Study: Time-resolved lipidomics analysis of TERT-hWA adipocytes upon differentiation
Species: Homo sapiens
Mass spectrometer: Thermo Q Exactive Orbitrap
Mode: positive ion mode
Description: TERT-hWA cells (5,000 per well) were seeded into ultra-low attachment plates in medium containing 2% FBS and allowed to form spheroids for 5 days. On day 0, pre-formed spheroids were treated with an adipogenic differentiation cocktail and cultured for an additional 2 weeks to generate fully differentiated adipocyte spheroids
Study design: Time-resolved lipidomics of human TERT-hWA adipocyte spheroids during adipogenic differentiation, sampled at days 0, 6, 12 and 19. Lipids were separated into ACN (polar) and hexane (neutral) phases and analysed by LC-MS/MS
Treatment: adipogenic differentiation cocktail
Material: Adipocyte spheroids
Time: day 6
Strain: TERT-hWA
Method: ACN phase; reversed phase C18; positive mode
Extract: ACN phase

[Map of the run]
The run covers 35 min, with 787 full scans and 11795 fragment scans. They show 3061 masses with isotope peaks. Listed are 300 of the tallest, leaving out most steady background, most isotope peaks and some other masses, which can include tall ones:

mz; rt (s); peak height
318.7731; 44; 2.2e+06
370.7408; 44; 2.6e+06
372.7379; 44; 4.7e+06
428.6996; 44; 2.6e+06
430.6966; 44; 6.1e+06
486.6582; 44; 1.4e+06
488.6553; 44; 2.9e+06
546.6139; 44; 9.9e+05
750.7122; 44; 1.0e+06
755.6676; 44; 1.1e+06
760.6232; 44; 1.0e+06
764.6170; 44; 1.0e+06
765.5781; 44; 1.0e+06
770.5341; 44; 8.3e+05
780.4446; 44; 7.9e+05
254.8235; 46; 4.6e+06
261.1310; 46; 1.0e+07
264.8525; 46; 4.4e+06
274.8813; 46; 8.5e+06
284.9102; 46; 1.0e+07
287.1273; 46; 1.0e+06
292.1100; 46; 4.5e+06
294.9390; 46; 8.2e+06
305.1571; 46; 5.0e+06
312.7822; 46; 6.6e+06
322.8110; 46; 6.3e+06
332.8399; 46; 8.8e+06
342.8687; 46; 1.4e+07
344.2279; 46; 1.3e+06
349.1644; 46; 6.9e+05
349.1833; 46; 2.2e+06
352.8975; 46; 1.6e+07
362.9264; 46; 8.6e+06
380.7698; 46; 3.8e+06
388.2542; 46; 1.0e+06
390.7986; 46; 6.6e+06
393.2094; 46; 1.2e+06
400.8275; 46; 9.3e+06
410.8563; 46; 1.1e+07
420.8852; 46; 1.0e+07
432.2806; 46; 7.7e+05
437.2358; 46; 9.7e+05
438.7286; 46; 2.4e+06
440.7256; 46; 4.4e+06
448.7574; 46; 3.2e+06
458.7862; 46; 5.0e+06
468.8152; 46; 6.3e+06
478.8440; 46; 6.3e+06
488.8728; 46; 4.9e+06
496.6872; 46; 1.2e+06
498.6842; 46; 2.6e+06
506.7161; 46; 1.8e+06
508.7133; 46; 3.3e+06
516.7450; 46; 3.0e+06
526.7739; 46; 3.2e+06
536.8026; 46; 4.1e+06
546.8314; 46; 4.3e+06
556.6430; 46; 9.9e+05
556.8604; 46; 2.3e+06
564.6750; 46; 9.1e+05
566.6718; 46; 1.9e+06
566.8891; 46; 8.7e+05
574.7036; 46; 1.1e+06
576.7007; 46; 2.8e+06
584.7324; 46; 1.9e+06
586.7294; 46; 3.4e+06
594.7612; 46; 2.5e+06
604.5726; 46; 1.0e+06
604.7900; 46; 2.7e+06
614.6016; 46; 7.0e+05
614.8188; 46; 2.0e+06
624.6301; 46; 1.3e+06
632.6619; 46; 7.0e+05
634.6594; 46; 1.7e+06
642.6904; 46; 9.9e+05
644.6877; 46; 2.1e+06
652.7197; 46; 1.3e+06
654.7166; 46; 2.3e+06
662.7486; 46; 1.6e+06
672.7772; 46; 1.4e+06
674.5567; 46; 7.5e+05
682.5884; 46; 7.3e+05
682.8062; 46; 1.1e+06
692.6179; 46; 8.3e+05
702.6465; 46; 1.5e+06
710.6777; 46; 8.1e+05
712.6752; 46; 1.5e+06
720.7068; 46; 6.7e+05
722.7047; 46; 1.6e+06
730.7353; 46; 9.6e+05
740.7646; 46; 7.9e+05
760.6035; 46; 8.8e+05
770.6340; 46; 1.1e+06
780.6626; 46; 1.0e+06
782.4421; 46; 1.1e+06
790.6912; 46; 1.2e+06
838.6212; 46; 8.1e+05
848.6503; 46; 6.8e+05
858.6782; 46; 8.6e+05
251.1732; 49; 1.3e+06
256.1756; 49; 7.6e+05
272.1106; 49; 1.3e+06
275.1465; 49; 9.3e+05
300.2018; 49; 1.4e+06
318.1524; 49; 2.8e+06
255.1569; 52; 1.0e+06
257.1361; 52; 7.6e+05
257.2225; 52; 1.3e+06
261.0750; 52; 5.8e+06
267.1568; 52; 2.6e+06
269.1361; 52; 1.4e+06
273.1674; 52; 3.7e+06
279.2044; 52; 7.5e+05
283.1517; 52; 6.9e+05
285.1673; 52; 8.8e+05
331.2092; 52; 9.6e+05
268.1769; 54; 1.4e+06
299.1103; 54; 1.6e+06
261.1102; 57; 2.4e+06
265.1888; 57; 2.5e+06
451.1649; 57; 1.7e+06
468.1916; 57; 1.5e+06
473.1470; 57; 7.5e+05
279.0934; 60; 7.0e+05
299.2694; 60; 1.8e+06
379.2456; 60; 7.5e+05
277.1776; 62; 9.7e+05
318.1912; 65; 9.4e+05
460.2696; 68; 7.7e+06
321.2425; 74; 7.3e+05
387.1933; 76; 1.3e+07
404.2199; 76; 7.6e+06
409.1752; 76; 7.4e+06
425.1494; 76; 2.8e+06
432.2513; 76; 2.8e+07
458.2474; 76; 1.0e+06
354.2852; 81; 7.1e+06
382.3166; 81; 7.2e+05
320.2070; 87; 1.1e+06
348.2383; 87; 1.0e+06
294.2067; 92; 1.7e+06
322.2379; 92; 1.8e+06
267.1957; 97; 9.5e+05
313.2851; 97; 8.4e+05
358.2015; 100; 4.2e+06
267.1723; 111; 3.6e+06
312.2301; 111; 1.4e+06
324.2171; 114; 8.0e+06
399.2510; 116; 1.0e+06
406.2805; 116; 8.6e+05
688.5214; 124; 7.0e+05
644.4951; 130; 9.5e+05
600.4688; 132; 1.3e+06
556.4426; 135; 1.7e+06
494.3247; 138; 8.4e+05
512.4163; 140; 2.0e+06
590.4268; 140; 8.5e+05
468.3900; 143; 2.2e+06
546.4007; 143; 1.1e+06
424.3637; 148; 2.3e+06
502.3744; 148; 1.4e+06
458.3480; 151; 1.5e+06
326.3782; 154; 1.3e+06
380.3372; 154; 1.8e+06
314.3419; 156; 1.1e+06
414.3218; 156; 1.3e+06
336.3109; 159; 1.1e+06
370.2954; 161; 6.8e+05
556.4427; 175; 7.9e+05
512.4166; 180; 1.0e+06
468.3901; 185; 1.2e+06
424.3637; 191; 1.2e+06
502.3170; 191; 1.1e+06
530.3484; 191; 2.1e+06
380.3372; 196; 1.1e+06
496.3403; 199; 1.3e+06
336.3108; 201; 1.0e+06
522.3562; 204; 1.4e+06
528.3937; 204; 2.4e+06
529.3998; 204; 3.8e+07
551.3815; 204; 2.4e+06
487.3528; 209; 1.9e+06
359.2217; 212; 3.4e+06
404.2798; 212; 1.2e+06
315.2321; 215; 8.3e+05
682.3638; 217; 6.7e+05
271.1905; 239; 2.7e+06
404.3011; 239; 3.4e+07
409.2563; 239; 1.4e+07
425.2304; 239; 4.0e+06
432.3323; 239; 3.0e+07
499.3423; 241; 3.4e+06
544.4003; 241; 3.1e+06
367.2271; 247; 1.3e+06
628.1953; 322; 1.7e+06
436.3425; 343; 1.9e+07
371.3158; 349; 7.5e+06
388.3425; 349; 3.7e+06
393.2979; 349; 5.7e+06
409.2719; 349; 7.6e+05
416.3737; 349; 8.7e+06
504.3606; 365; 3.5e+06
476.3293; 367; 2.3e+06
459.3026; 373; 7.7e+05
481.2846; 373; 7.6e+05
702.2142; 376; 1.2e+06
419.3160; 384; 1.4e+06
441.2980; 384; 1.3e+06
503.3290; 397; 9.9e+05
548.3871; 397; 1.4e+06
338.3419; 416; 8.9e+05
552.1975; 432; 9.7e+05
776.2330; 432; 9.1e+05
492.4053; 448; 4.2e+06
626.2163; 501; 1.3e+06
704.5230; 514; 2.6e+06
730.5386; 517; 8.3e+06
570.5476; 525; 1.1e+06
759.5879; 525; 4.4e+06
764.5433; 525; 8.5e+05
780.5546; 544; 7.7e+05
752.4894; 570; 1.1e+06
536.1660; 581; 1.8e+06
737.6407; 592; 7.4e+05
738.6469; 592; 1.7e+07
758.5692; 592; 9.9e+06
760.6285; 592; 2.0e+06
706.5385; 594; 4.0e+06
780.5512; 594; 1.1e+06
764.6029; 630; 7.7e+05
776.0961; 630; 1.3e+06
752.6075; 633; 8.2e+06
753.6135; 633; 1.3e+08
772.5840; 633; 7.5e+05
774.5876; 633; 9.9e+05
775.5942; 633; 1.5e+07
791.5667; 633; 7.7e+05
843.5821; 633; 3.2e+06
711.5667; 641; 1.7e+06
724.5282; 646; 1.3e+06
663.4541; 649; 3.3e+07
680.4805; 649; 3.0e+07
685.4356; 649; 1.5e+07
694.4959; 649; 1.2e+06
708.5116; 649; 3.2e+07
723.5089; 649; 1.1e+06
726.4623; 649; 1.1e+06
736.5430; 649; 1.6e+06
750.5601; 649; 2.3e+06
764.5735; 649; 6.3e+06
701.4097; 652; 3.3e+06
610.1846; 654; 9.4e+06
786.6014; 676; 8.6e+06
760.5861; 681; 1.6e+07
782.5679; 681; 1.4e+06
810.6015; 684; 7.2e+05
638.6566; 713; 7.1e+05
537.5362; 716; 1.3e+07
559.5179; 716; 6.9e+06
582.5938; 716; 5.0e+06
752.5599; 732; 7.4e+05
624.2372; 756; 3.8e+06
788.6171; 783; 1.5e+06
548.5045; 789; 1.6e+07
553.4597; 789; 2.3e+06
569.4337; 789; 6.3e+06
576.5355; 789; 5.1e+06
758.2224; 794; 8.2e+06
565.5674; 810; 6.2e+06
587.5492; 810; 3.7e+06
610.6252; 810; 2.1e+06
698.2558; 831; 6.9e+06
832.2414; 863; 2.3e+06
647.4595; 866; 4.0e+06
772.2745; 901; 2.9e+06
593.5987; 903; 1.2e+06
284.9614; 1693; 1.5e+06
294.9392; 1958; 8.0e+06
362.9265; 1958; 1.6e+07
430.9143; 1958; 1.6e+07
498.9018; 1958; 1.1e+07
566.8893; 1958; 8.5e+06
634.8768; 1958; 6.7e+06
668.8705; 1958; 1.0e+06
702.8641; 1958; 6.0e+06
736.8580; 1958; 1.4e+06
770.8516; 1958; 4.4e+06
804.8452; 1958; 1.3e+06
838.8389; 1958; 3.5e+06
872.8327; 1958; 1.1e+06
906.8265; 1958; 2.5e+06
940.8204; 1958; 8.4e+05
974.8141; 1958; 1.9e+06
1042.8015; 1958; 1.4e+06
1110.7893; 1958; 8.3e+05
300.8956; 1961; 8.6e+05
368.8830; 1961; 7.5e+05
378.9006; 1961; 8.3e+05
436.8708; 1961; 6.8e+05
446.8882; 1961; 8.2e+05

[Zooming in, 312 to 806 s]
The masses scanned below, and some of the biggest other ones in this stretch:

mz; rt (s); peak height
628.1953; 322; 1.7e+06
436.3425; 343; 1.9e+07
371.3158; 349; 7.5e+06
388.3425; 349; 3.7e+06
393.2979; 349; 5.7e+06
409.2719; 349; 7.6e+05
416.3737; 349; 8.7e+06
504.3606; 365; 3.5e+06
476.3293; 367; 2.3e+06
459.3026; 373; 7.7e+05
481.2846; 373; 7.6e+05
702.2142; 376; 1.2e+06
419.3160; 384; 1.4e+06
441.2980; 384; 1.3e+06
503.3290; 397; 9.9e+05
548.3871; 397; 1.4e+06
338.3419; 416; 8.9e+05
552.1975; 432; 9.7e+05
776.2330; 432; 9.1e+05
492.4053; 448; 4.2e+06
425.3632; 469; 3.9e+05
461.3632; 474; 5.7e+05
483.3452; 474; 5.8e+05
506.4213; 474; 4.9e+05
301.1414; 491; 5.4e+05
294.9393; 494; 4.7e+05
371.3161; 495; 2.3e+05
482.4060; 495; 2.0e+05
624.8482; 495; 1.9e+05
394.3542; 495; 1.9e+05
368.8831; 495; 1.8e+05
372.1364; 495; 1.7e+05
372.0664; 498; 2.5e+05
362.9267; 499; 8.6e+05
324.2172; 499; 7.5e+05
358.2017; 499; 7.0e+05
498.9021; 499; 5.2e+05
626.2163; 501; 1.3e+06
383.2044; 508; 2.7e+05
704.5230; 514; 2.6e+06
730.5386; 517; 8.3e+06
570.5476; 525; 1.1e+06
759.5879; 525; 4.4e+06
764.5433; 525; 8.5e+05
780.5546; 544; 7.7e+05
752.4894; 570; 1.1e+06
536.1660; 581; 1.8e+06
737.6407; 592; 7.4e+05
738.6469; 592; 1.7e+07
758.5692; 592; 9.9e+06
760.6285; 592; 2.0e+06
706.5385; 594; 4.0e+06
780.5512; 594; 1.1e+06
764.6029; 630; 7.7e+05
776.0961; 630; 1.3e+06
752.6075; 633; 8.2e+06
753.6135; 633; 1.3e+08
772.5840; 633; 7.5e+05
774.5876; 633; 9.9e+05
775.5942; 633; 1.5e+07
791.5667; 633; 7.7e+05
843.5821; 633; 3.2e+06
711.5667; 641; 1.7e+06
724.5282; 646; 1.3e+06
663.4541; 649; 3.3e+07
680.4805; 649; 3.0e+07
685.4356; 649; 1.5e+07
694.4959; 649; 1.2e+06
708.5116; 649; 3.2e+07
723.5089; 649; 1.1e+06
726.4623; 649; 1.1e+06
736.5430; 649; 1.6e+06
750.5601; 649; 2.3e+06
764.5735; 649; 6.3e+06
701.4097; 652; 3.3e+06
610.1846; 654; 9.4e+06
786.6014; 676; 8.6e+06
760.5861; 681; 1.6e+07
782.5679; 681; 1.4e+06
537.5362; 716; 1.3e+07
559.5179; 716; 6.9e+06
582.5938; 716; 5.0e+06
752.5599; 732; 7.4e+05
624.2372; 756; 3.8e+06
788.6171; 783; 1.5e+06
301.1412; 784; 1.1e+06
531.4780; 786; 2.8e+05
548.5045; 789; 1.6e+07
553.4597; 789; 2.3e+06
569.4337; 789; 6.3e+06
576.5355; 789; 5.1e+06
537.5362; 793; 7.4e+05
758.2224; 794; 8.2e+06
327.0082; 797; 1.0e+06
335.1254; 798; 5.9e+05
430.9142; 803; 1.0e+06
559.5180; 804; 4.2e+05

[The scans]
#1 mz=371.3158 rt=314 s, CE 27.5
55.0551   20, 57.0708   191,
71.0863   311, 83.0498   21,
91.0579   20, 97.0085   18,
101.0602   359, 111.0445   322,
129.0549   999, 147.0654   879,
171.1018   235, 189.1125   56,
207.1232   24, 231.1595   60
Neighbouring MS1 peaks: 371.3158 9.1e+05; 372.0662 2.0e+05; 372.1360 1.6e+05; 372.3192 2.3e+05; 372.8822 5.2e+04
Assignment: Formula C22H42O4, ion [M+H]+. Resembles Di(2-ethylhexyl) adipate (CCCCC(CC)COC(=O)CCCCC(=O)OCC(CC)CCCC) but not peak for peak; possibly an isomer.
Annotated peaks:
55.0551 C4H7+
57.0708 C4H9+
71.0863 C5H11+
101.0602 C5H9O2+
111.0445 C6H7O2+
129.0549 C6H9O3+
147.0654 C6H11O4+

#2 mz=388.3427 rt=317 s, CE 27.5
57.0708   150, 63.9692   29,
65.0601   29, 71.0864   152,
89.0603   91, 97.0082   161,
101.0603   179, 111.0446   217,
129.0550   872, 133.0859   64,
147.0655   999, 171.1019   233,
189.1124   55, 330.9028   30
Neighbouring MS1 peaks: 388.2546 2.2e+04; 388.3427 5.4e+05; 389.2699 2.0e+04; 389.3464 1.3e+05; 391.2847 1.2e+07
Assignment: Appears at about the same time as scan 1, and the two masses fit one molecule, C22H42O4, as [M+H]+ there and [M+NH4]+ here. So this ion is probably C22H46NO4+.
Annotated peaks:
57.0708 C4H9+
71.0864 C5H11+
101.0603 C5H9O2+
111.0446 C6H7O2+
129.0550 C6H9O3+
147.0655 C6H11O4+
171.1019 C9H15O3+
189.1124 C9H17O4+

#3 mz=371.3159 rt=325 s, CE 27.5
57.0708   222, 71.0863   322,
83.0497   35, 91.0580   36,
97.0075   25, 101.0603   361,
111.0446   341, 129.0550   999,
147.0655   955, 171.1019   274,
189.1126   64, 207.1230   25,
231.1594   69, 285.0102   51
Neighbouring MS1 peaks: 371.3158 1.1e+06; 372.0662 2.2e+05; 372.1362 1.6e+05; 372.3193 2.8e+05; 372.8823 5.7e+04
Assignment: C22H42O4, [M+H]+: Di(2-ethylhexyl) adipate or an isomer (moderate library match). CCCCC(CC)COC(=O)CCCCC(=O)OCC(CC)CCCC.
Annotated peaks:
57.0708 C4H9+
71.0863 C5H11+
101.0603 C5H9O2+
111.0446 C6H7O2+
129.0550 C6H9O3+
147.0655 C6H11O4+

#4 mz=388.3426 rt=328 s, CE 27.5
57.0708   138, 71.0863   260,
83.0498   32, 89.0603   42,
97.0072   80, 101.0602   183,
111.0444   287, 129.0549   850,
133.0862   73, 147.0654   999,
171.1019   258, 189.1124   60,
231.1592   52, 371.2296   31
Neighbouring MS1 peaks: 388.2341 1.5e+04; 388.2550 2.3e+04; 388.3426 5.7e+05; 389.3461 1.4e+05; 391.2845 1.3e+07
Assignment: This mass peaks at the same time as that of scan 1, and together they fit one molecule, C22H42O4, as [M+H]+ there and [M+NH4]+ here. C22H42O4, seen as [M+NH4]+; assigned to Di(2-ethylhexyl) adipate, CCCCC(CC)COC(=O)CCCCC(=O)OCC(CC)CCCC. (p = 0.91). Likely class: Fatty Acyls.
Candidates for C22H42O4 [M+NH4]+, with the chance of each:
Di(2-ethylhexyl) adipate, CCCCC(CC)COC(=O)CCCCC(=O)OCC(CC)CCCC (0.91)
other (0.09)
Annotated peaks:
57.0708 C4H9+ (*CCCC)
71.0863 C5H11+
101.0602 C5H9O2+
111.0444 C6H7O2+
129.0549 C6H9O3+
147.0654 C6H11O4+
171.1019 C9H15O3+
189.1124 C9H17O4+
231.1592 C12H23O4+

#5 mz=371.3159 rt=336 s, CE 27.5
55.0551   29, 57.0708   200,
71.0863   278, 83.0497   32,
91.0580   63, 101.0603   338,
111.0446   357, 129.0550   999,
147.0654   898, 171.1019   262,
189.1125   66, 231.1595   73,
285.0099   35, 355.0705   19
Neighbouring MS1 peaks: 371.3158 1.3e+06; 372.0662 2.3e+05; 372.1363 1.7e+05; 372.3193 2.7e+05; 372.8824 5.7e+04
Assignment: Comes out with scan 4, and together they fit one molecule, C22H42O4, as [M+NH4]+ there and [M+H]+ here. Level 3: C22H42O4 | [M+H]+ | Di(2-ethylhexyl) adipate or isomer | CCCCC(CC)COC(=O)CCCCC(=O)OCC(CC)CCCC.
Annotated peaks:
55.0551 C4H7+
57.0708 C4H9+
71.0863 C5H11+
101.0603 C5H9O2+
111.0446 C6H7O2+
129.0550 C6H9O3+
147.0654 C6H11O4+

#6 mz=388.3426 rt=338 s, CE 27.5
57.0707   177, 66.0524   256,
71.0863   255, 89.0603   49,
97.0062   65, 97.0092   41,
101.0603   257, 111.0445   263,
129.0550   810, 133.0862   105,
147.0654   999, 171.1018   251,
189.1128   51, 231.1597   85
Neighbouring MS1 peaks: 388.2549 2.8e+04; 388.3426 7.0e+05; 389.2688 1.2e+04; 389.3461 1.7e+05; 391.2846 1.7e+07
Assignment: This mass peaks at the same time as that of scan 1, and together they fit one molecule, C22H42O4, as [M+H]+ there and [M+NH4]+ here. C22H42O4, seen as [M+NH4]+; assigned to Di(2-ethylhexyl) adipate, CCCCC(CC)COC(=O)CCCCC(=O)OCC(CC)CCCC. (p = 0.90). Likely class: Fatty Acyls.
Candidates for C22H42O4 [M+NH4]+, with the chance of each:
Di(2-ethylhexyl) adipate, CCCCC(CC)COC(=O)CCCCC(=O)OCC(CC)CCCC (0.90)
other (0.10)
Annotated peaks:
57.0707 C4H9+ (*CCCC)
71.0863 C5H11+
101.0603 C5H9O2+
111.0445 C6H7O2+
129.0550 C6H9O3+
147.0654 C6H11O4+
171.1018 C9H15O3+
189.1128 C9H17O4+
231.1597 C12H23O4+

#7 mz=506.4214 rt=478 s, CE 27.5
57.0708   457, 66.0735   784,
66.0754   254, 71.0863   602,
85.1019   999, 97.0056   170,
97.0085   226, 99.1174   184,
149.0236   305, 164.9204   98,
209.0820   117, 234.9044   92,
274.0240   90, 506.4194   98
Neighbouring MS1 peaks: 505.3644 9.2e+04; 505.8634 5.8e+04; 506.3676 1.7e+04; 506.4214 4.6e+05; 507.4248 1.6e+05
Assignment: Best ion formula, uncertain: C31H56NO4+. (p = 0.68).
Annotated peaks:
57.0708 C4H9+
71.0863 C5H11+
85.1019 C6H13+
99.1174 C7H15+
149.0236 C8H5O3+
209.0820 C11H13O4+
506.4194 C31H56NO4+ (precursor)

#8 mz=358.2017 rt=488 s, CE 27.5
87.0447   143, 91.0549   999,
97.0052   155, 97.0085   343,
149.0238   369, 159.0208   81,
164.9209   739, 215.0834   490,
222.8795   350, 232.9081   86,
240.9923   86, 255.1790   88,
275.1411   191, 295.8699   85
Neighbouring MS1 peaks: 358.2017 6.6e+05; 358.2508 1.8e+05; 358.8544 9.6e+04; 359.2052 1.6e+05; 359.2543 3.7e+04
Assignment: Best ion formula, uncertain: C21H28NO4+. The call may need more than this one scan. Much of the strong signal is not assigned to this ion.

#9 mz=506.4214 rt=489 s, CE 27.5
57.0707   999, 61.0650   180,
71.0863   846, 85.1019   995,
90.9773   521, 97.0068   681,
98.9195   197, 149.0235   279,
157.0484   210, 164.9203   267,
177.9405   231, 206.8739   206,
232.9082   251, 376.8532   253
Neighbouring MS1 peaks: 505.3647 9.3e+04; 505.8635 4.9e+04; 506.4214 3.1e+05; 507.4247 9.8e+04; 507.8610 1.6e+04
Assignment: Best ion formula, uncertain: C31H56NO4+. (p = 0.55).
Annotated peaks:
57.0707 C4H9+
61.0650 C3H9O+
71.0863 C5H11+
85.1019 C6H13+
149.0235 C8H5O3+

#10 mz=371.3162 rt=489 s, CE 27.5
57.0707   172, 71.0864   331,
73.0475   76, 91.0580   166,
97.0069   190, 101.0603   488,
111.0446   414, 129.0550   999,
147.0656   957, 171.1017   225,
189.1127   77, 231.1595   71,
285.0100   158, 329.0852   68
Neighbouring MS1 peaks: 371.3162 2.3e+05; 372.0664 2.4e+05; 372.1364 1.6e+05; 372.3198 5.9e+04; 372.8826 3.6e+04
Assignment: [M+H]+ of C22H42O4, probably Di(2-ethylhexyl) adipate, CCCCC(CC)COC(=O)CCCCC(=O)OCC(CC)CCCC. (p = 0.87). Likely class: Fatty Acyls.
Candidates for C22H42O4 [M+H]+, with the chance of each:
Di(2-ethylhexyl) adipate, CCCCC(CC)COC(=O)CCCCC(=O)OCC(CC)CCCC (0.87)
other (0.13)
Annotated peaks:
57.0707 C4H9+ (*CCCC)
71.0864 C5H11+
101.0603 C5H9O2+
111.0446 C6H7O2+
129.0550 C6H9O3+
147.0656 C6H11O4+
171.1017 C9H15O3+
189.1127 C9H17O4+
231.1595 C12H23O4+

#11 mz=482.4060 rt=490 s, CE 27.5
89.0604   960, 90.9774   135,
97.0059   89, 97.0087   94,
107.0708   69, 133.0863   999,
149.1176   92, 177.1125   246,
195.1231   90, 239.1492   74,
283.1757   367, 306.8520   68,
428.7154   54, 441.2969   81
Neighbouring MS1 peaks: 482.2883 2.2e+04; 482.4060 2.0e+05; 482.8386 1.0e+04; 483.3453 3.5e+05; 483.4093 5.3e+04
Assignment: Likely formula C25H52O7 ([M+NH4]+, ion C25H56NO7+). (p = 0.89).
Candidates for C25H52O7 [M+NH4]+, with the chance of each:
CCCCCCCCCCCCCOCCOCCOCCOCCOCCOCCO (0.27)
CCCCCCCCCCCC(C)OCCOCCOCCOCCOCCOCCO (in silico) (0.08)
other (0.65)
Annotated peaks:
107.0708 C4H11O3+
149.1176 C7H17O3+
195.1231 C8H19O5+
239.1492 C10H23O6+
283.1757 C12H27O7+

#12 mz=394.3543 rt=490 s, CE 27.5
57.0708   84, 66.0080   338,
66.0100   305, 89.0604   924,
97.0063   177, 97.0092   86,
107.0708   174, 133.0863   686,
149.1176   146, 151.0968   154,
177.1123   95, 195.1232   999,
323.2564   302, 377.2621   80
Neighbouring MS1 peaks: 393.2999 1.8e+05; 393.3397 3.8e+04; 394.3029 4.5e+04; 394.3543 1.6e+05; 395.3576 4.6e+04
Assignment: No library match. No confident formula. Small ions: 151.0968 C6H15O4+, 149.1176 C7H17O3+, 133.0863 C6H13O3+, 107.0708 C4H11O3+, 89.0604 C4H9O2+.

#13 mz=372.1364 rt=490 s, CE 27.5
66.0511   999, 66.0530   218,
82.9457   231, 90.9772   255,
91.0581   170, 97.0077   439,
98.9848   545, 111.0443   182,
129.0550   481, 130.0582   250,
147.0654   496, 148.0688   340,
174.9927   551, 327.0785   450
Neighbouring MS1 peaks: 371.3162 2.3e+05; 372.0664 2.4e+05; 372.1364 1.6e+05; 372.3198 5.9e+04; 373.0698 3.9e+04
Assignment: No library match. No confident formula. Losses from the precursor: C2H7N to 327.0785. Small ions: 147.0654 C6H11O4+, 129.0550 C6H9O3+, 111.0443 C6H7O2+. The spectrum may be mixed.

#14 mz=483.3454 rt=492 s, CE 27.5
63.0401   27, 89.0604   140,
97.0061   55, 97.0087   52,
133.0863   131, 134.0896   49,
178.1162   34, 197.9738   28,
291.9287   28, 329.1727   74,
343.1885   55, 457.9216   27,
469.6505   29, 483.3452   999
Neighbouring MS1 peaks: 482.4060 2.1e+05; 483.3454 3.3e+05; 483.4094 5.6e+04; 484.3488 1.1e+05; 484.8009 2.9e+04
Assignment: Best ion formula, uncertain: C29H48NaO4+. A better scan would help confirm this. (p = 0.70).
Candidates for C29H48O4 [M+Na]+, with the chance of each:
CCCCCCCCCCCOC(=O)c1ccc(C(=O)OCCCCCCCCCC)cc1 (in silico) (0.08)
1-O-decyl 2-O-undecyl benzene-1,2-dicarboxylate, CCCCCCCCCCCOC(=O)c1ccccc1C(=O)OCCCCCCCCCC (0.03)
other (0.89)
Annotated peaks:
329.1727 C18H26NaO4+
343.1885 C19H28NaO4+
483.3452 C29H48NaO4+ (precursor)

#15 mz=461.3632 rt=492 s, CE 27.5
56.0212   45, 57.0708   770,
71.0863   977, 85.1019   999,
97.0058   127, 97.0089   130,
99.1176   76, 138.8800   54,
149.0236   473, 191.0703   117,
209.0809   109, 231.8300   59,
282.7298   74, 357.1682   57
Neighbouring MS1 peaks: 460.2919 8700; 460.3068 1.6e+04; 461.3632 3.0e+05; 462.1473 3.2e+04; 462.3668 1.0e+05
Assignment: [M+H]+ of C29H48O4; a weak lead is CC(C)CCCCCCCCOC(=O)c1ccccc1C(=O)OCCCCCCCC(C)C or something close to it. (p = 0.51). Likely class: Benzene and substituted derivatives.
Candidates for C29H48O4 [M+H]+, with the chance of each:
CC(C)CCCCCCCCOC(=O)c1ccccc1C(=O)OCCCCCCCC(C)C (0.16)
1-O-decyl 2-O-undecyl benzene-1,2-dicarboxylate, CCCCCCCCCCCOC(=O)c1ccccc1C(=O)OCCCCCCCCCC (0.08)
CC(C)CCCCCCCCCCOC(=O)c1ccccc1C(=O)OCCCCCC(C)C (0.05)
1-O-decyl 2-O-(9-methyldecyl) benzene-1,2-dicarboxylate, CCCCCCCCCCOC(=O)c1ccccc1C(=O)OCCCCCCCCC(C)C (0.04)
2-O-(8-methylnonyl) 1-O-undecyl benzene-1,2-dicarboxylate, CCCCCCCCCCCOC(=O)c1ccccc1C(=O)OCCCCCCCC(C)C (0.03)
other (0.64)
Annotated peaks:
57.0708 C4H9+
71.0863 C5H11+
85.1019 C6H13+
99.1176 C7H15+
149.0236 C8H5O3+
191.0703 C11H11O3+
209.0809 C11H13O4+

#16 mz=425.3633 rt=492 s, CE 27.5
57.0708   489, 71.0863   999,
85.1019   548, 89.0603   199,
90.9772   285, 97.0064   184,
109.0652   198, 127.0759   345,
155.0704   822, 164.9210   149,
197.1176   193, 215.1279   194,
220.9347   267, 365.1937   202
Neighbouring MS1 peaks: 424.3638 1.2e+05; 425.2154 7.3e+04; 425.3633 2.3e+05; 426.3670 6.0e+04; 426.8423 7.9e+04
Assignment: [M+H]+ of C26H48O4, probably DINCH, CC(C)CCCCCCOC(=O)C1CCCCC1C(=O)OCCCCCCC(C)C. (p = 0.80). Likely class: Fatty Acyls.
Candidates for C26H48O4 [M+H]+, with the chance of each:
DINCH, CC(C)CCCCCCOC(=O)C1CCCCC1C(=O)OCCCCCCC(C)C (0.80)
other (0.20)
Annotated peaks:
57.0708 C4H9+ (*CC(C)C)
71.0863 C5H11+ (*CCC(C)C)
85.1019 C6H13+ (*CCCC(C)C)
109.0652 C7H9O+
127.0759 C7H11O2+
155.0704 C8H11O3+
197.1176 C11H17O3+
215.1279 C11H19O4+

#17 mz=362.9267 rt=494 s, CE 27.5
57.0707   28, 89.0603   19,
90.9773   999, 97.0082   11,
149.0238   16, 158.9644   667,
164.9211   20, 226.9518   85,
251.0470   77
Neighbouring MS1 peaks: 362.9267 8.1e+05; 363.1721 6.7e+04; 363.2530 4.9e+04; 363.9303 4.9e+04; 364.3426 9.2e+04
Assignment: Likely salt cluster ion. (p = 0.94)

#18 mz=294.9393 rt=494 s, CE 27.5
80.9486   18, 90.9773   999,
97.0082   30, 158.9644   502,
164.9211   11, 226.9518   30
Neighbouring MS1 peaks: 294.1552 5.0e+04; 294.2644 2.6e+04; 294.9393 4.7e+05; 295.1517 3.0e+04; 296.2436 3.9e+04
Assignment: Likely salt cluster ion. (p = 0.80)

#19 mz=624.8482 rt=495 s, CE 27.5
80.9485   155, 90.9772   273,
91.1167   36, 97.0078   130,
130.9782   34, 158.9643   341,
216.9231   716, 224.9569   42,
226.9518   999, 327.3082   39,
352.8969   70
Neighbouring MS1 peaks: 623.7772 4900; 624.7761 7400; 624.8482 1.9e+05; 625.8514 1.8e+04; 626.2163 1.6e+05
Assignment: Likely inorganic or metal-containing ion. (p = 0.80)

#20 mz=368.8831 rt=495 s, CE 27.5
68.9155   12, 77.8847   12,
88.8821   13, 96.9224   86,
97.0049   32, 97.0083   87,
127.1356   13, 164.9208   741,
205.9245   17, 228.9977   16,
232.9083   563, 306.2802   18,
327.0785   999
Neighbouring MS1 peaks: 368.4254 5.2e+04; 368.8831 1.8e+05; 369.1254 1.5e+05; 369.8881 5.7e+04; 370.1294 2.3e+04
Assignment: Likely inorganic or metal-containing ion. (p = 0.80) The spectrum may be mixed.

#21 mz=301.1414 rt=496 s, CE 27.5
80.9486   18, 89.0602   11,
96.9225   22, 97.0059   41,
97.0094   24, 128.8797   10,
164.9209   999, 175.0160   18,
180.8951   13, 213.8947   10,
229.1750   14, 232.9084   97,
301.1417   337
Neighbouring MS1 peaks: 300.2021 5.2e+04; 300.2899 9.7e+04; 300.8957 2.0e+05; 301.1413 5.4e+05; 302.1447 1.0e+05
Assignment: Ion formula C16H22NaO4+; adduct and structure open. This ion alone may not settle the call. Much of the strong signal is not assigned to this ion.

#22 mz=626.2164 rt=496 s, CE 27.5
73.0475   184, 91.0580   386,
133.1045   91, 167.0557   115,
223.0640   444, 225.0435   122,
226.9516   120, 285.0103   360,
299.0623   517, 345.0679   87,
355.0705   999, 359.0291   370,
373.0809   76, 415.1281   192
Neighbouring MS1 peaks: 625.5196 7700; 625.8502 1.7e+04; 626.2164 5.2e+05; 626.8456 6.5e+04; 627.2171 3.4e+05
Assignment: Likely siloxane background ion. (p = 0.95)

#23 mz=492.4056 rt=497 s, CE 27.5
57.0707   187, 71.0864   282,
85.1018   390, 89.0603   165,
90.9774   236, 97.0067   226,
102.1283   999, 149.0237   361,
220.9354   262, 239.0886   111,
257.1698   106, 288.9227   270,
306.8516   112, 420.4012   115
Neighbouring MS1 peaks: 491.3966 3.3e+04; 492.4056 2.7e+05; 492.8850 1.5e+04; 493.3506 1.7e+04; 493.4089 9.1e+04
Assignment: Best ion formula, uncertain: C30H54NO4+. (p = 0.60).
Annotated peaks:
57.0707 C4H9+
71.0864 C5H11+
85.1018 C6H13+
149.0237 C8H5O3+

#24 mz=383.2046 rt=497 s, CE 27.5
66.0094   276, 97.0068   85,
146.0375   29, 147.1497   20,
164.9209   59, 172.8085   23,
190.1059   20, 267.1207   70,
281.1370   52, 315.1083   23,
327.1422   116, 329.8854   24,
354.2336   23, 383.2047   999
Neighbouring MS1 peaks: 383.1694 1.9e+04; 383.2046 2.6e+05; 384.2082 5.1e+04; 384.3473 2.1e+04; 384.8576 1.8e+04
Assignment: Tentatively Tributyl citrate, CCCCOC(=O)CC(O)(CC(=O)OCCCC)C(=O)OCCCC (C18H32O7, [M+Na]+). (p = 0.63). Likely class: Carboxylic acids and derivatives. A better scan would help confirm this.
Candidates for C18H32O7 [M+Na]+, with the chance of each:
Tributyl citrate, CCCCOC(=O)CC(O)(CC(=O)OCCCC)C(=O)OCCCC (0.63)
tris(2-methylpropyl) 2-hydroxypropane-1,2,3-tricarboxylate, CC(C)COC(=O)CC(O)(CC(=O)OCC(C)C)C(=O)OCC(C)C (0.14)
CCCCOC(=O)CC(O)(C(=O)O)C(CCCC)C(=O)OCCCC (0.03)
other (0.20)
Annotated peaks:
66.0094 C4H2O+•
146.0375 C9H6O2+•
267.1207 C12H20NaO5+
281.1370 C13H22NaO5+
327.1422 C14H24NaO7+
383.2047 C18H32NaO7+ (precursor)

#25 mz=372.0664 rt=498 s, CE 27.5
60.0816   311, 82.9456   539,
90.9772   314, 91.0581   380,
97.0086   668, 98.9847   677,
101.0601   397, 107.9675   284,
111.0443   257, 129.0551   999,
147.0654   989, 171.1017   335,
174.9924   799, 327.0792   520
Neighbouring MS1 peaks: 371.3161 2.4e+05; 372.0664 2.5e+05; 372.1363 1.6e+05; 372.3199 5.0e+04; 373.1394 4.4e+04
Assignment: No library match. No confident formula. Small ions: 171.1017 C9H15O3+, 147.0654 C6H11O4+, 129.0551 C6H9O3+, 111.0443 C6H7O2+, 101.0601 C5H9O2+. The spectrum may be mixed.

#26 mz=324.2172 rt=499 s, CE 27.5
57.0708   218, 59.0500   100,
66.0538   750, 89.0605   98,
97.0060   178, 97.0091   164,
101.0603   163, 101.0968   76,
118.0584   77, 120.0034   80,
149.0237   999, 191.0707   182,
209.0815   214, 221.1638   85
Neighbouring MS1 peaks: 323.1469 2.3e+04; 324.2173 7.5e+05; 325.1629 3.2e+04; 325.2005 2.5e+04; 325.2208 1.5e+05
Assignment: Ion formula C18H30NO4+; adduct and structure open. A better scan would help confirm this. (p = 0.94).
Candidates for C18H26O4 [M+NH4]+, with the chance of each:
2-O-heptyl 1-O-propyl benzene-1,2-dicarboxylate, CCCCCCCOC(=O)c1ccccc1C(=O)OCCC (0.13)
CCCOC(=O)c1ccccc1C(=O)OC(C(C)C)C(C)C (0.05)
4-O-heptyl 1-O-propyl benzene-1,4-dicarboxylate, CCCCCCCOC(=O)c1ccc(C(=O)OCCC)cc1 (0.04)
other (0.78)
Annotated peaks:
57.0708 C4H9+
59.0500 C3H7O+
101.0603 C5H9O2+
101.0968 C6H13O+
149.0237 C8H5O3+
209.0815 C11H13O4+

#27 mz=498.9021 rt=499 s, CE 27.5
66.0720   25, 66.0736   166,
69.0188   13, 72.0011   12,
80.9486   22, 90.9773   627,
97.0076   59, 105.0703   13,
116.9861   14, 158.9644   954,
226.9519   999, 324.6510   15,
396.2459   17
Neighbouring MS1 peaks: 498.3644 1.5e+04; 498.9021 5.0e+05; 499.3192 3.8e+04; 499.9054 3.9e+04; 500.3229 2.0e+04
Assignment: Likely salt cluster ion. (p = 0.96)

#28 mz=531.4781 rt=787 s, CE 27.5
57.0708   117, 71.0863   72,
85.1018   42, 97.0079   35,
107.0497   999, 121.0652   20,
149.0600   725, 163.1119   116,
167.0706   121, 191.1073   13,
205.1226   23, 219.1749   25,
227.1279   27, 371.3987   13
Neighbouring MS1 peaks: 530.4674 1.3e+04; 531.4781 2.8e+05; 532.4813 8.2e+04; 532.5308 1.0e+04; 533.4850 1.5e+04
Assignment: [M+H]+ of C35H62O3; probably Irganox 1076, CCCCCCCCCCCCCCCCCCOC(=O)CCc1cc(C(C)(C)C)c(O)c(C(C)(C)C)c1 or a near isomer. (p = 0.77). Likely class: Fatty Acyls.
Annotated peaks:
57.0708 C4H9+
71.0863 C5H11+
85.1018 C6H13+
107.0497 C7H7O+
149.0600 C9H9O2+
163.1119 C11H15O+
167.0706 C9H11O3+

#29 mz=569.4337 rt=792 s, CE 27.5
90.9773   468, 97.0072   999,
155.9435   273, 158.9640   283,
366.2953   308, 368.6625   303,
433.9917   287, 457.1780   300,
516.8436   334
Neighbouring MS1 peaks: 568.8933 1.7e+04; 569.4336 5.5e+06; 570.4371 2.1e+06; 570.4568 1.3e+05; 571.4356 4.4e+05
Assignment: Elutes with scan 28, and the two masses fit one molecule, C35H62O3, as [M+H]+ there and [M+K]+ here. The ion is then C35H62KO3+.

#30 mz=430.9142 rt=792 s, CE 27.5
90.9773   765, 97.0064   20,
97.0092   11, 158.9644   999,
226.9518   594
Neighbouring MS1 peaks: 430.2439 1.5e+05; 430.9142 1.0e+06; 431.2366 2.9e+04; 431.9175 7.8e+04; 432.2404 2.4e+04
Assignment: Likely salt cluster ion. (p = 0.84)

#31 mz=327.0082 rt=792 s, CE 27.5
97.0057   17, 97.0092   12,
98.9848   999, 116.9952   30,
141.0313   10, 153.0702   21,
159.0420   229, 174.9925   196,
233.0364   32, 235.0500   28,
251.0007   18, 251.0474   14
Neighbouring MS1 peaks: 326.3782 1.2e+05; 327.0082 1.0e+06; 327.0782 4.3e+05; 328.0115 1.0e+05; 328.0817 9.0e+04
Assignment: Best ion formula, uncertain: C9H19Cl3O4P+.

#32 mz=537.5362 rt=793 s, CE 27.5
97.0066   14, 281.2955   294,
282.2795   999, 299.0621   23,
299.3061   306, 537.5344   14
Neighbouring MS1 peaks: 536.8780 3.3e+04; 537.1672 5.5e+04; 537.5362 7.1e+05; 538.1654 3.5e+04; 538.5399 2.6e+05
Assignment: [M+H]+ of C34H68N2O2; probably N-[2-(hexadecanoylamino)ethyl]hexadecanamide, CCCCCCCCCCCCCCCC(=O)NCCNC(=O)CCCCCCCCCCCCCCC or a near isomer. (p = 0.73).
Annotated peaks:
281.2955 C18H37N2+
282.2795 C18H36NO+
299.3061 C18H39N2O+
537.5344 C34H69N2O2+ (precursor)

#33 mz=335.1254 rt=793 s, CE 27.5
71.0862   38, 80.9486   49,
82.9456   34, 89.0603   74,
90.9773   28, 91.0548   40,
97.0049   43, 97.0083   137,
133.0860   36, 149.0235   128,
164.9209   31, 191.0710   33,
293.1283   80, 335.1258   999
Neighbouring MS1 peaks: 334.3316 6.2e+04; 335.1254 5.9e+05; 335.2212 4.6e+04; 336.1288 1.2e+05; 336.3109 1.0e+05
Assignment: Ion formula C19H20NaO4+; adduct and structure open. This ion alone may not settle the call.

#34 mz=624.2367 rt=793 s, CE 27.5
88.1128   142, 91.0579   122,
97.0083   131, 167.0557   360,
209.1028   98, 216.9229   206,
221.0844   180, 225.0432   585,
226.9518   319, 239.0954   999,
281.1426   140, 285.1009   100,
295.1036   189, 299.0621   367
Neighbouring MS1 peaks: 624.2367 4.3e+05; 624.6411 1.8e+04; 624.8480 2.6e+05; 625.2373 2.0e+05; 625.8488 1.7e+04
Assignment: Likely siloxane background ion. (p = 0.95)

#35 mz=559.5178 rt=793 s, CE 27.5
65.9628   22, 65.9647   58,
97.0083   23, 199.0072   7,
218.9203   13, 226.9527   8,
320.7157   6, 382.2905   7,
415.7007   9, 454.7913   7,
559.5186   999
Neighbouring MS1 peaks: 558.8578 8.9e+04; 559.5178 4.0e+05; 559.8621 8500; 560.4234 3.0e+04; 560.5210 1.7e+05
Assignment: Ion formula C34H68N2NaO2+; adduct and structure open. This ion alone may not settle the call.

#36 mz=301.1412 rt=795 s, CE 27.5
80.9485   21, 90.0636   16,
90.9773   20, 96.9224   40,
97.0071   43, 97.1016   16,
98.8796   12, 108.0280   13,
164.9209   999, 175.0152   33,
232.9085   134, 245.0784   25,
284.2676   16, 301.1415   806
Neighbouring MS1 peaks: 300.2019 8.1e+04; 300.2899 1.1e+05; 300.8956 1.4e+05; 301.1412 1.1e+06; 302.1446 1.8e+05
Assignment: Ion formula C16H22NaO4+; adduct and structure open. This ion alone may not settle the call. Much of the strong signal is not assigned to this ion.

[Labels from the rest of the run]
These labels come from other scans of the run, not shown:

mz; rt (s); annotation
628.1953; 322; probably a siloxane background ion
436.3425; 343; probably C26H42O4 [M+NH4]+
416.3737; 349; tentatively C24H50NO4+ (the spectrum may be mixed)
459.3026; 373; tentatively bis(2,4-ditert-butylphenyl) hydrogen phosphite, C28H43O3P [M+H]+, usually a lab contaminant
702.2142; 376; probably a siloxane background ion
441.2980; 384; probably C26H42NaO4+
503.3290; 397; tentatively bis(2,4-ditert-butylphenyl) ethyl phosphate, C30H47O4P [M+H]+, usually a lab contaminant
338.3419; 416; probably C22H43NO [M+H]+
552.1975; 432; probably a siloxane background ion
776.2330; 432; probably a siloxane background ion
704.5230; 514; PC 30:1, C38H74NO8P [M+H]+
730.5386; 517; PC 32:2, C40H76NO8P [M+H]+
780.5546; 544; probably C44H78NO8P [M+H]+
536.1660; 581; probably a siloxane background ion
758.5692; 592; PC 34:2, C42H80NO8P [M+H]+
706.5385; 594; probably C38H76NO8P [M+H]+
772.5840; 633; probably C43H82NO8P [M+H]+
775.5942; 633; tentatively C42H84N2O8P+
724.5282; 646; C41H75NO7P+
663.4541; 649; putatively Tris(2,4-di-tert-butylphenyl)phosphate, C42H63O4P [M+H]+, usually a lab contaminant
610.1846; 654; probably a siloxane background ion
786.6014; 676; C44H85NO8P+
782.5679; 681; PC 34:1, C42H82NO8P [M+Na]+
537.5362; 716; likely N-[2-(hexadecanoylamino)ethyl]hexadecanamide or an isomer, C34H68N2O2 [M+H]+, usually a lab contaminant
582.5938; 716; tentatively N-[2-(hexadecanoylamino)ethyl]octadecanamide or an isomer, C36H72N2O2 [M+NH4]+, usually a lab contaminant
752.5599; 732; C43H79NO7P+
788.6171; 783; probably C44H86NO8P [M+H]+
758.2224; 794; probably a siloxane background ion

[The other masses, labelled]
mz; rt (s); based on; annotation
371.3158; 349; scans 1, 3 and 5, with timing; probably [M+H]+ of the molecule that gives 388.3425 (Di(2-ethylhexyl) adipate), usually a lab contaminant
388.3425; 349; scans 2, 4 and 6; Di(2-ethylhexyl) adipate, C22H42O4 [M+NH4]+, usually a lab contaminant
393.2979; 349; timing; probably [M+Na]+ of the molecule that gives 388.3425 (Di(2-ethylhexyl) adipate), usually a lab contaminant
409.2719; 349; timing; probably [M+K]+ of the molecule that gives 388.3425 (Di(2-ethylhexyl) adipate), usually a lab contaminant
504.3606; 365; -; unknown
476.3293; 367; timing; probably [M+NH4]+ of the molecule that gives 459.3026 (C28H43O3P), usually a lab contaminant
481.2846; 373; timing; probably [M+Na]+ of the molecule that gives 459.3026 (C28H43O3P), usually a lab contaminant
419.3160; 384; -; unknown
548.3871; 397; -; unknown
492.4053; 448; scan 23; tentatively C30H54NO4+
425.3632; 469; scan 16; likely DINCH, C26H48O4 [M+H]+, usually a lab contaminant
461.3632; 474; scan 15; tentatively CC(C)CCCCCCCCOC(=O)c1ccccc1C(=O)OCCCCCCCC(C)C or an isomer, C29H48O4 [M+H]+, usually a lab contaminant
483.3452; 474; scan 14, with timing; probably [M+Na]+ of the molecule that gives 461.3632 (C29H48O4), usually a lab contaminant
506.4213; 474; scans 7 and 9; tentatively C31H56NO4+
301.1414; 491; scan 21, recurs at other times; probably C16H22NaO4+ (the spectrum may be mixed) (perhaps background, or a peak's tail)
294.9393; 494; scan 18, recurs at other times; probably a salt cluster ion (perhaps background, or a peak's tail)
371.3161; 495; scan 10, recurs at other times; likely Di(2-ethylhexyl) adipate, C22H42O4 [M+H]+, usually a lab contaminant (perhaps background, or a peak's tail)
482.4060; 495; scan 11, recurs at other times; probably C25H52O7 [M+NH4]+ (perhaps background, or a peak's tail)
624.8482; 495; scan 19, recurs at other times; probably an inorganic or metal-containing ion (perhaps background, or a peak's tail)
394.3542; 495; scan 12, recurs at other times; unknown (perhaps background, or a peak's tail)
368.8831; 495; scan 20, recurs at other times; probably an inorganic or metal-containing ion (perhaps background, or a peak's tail)
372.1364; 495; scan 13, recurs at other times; unknown (perhaps background, or a peak's tail)
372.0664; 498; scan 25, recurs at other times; unknown (perhaps background, or a peak's tail)
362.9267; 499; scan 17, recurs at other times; probably a salt cluster ion (perhaps background, or a peak's tail)
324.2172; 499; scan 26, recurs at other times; probably C18H30NO4+ (perhaps background, or a peak's tail)
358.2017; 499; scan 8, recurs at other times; tentatively C21H28NO4+ (the spectrum may be mixed) (perhaps background, or a peak's tail)
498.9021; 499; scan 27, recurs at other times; probably a salt cluster ion (perhaps background, or a peak's tail)
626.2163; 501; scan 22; probably a siloxane background ion
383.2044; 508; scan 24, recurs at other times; tentatively Tributyl citrate, C18H32O7 [M+Na]+, usually a lab contaminant (perhaps background, or a peak's tail)
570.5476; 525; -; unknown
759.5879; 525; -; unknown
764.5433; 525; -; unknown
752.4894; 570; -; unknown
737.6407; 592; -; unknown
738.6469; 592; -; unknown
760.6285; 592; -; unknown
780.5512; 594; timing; probably [M+Na]+ of the molecule that gives 758.5692 (PC 34:2)
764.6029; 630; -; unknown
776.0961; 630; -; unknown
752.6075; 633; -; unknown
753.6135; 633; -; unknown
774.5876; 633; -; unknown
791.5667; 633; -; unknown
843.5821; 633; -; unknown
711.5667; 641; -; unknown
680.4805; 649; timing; probably [M+NH4]+ of the molecule that gives 663.4541 (putatively Tris(2,4-di-tert-butylphenyl)phosphate), usually a lab contaminant
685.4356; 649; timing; probably [M+Na]+ of the molecule that gives 663.4541 (putatively Tris(2,4-di-tert-butylphenyl)phosphate), usually a lab contaminant
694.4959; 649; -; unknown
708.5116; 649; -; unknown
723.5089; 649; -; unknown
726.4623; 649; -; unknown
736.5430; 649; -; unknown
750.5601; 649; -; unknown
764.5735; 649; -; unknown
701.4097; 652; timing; probably [M+K]+ of the molecule that gives 663.4541 (putatively Tris(2,4-di-tert-butylphenyl)phosphate), usually a lab contaminant
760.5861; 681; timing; probably [M+H]+ of the molecule that gives 782.5679 (PC 34:1)
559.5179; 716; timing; probably [M+Na]+ of the molecule that gives 537.5362 (likely N-[2-(hexadecanoylamino)ethyl]hexadecanamide or an isomer), usually a lab contaminant
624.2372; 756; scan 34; probably a siloxane background ion
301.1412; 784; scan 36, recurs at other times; probably C16H22NaO4+ (the spectrum may be mixed) (perhaps background, or a peak's tail)
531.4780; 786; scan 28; likely Irganox 1076 or an isomer, C35H62O3 [M+H]+, usually a lab contaminant
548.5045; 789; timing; probably [M+NH4]+ of the molecule that gives 531.4780 (likely Irganox 1076 or an isomer), usually a lab contaminant
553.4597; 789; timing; probably [M+Na]+ of the molecule that gives 531.4780 (likely Irganox 1076 or an isomer), usually a lab contaminant
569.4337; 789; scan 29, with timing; probably [M+K]+ of the molecule that gives 531.4780 (likely Irganox 1076 or an isomer), usually a lab contaminant
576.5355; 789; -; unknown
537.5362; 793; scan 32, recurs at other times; likely N-[2-(hexadecanoylamino)ethyl]hexadecanamide or an isomer, C34H68N2O2 [M+H]+, usually a lab contaminant (perhaps background, or a peak's tail)
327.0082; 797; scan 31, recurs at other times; tentatively C9H19Cl3O4P+ (perhaps background, or a peak's tail)
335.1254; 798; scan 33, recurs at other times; probably C19H20NaO4+ (perhaps background, or a peak's tail)
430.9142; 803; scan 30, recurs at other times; probably a salt cluster ion (perhaps background, or a peak's tail)
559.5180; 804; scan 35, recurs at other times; probably C34H68N2NaO2+ (perhaps background, or a peak's tail)

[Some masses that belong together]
- At 349 s, 4 masses probably come from one molecule, Di(2-ethylhexyl) adipate (C22H42O4), usually a lab contaminant: 388.3425 [M+NH4]+, 371.3158 [M+H]+, 393.2979 [M+Na]+ and 409.2719 [M+K]+.
- At 373 s, 3 masses probably come from one molecule, tentatively bis(2,4-ditert-butylphenyl) hydrogen phosphite (C28H43O3P), usually a lab contaminant: 459.3026 [M+H]+, 481.2846 [M+Na]+ and 476.3293 [M+NH4]+.
- At 474 s, 2 masses probably come from one molecule, tentatively CC(C)CCCCCCCCOC(=O)c1ccccc1C(=O)OCCCCCCCC(C)C or an isomer (C29H48O4), usually a lab contaminant: 461.3632 [M+H]+ and 483.3452 [M+Na]+.
- At 592 s, 2 masses probably come from one molecule, PC 34:2 (C42H80NO8P): 758.5692 [M+H]+ and 780.5512 [M+Na]+.
- At 649 s, 4 masses probably come from one molecule, putatively Tris(2,4-di-tert-butylphenyl)phosphate (C42H63O4P), usually a lab contaminant: 663.4541 [M+H]+, 685.4356 [M+Na]+, 680.4805 [M+NH4]+ and 701.4097 [M+K]+.
- At 681 s, 2 masses probably come from one molecule, PC 34:1 (C42H82NO8P): 782.5679 [M+Na]+ and 760.5861 [M+H]+.
- At 716 s, 2 masses probably come from one molecule, likely N-[2-(hexadecanoylamino)ethyl]hexadecanamide or an isomer (C34H68N2O2), usually a lab contaminant: 537.5362 [M+H]+ and 559.5179 [M+Na]+.
- At 786 s, 4 masses probably come from one molecule, likely Irganox 1076 or an isomer (C35H62O3), usually a lab contaminant: 531.4780 [M+H]+, 553.4597 [M+Na]+, 548.5045 [M+NH4]+ and 569.4337 [M+K]+.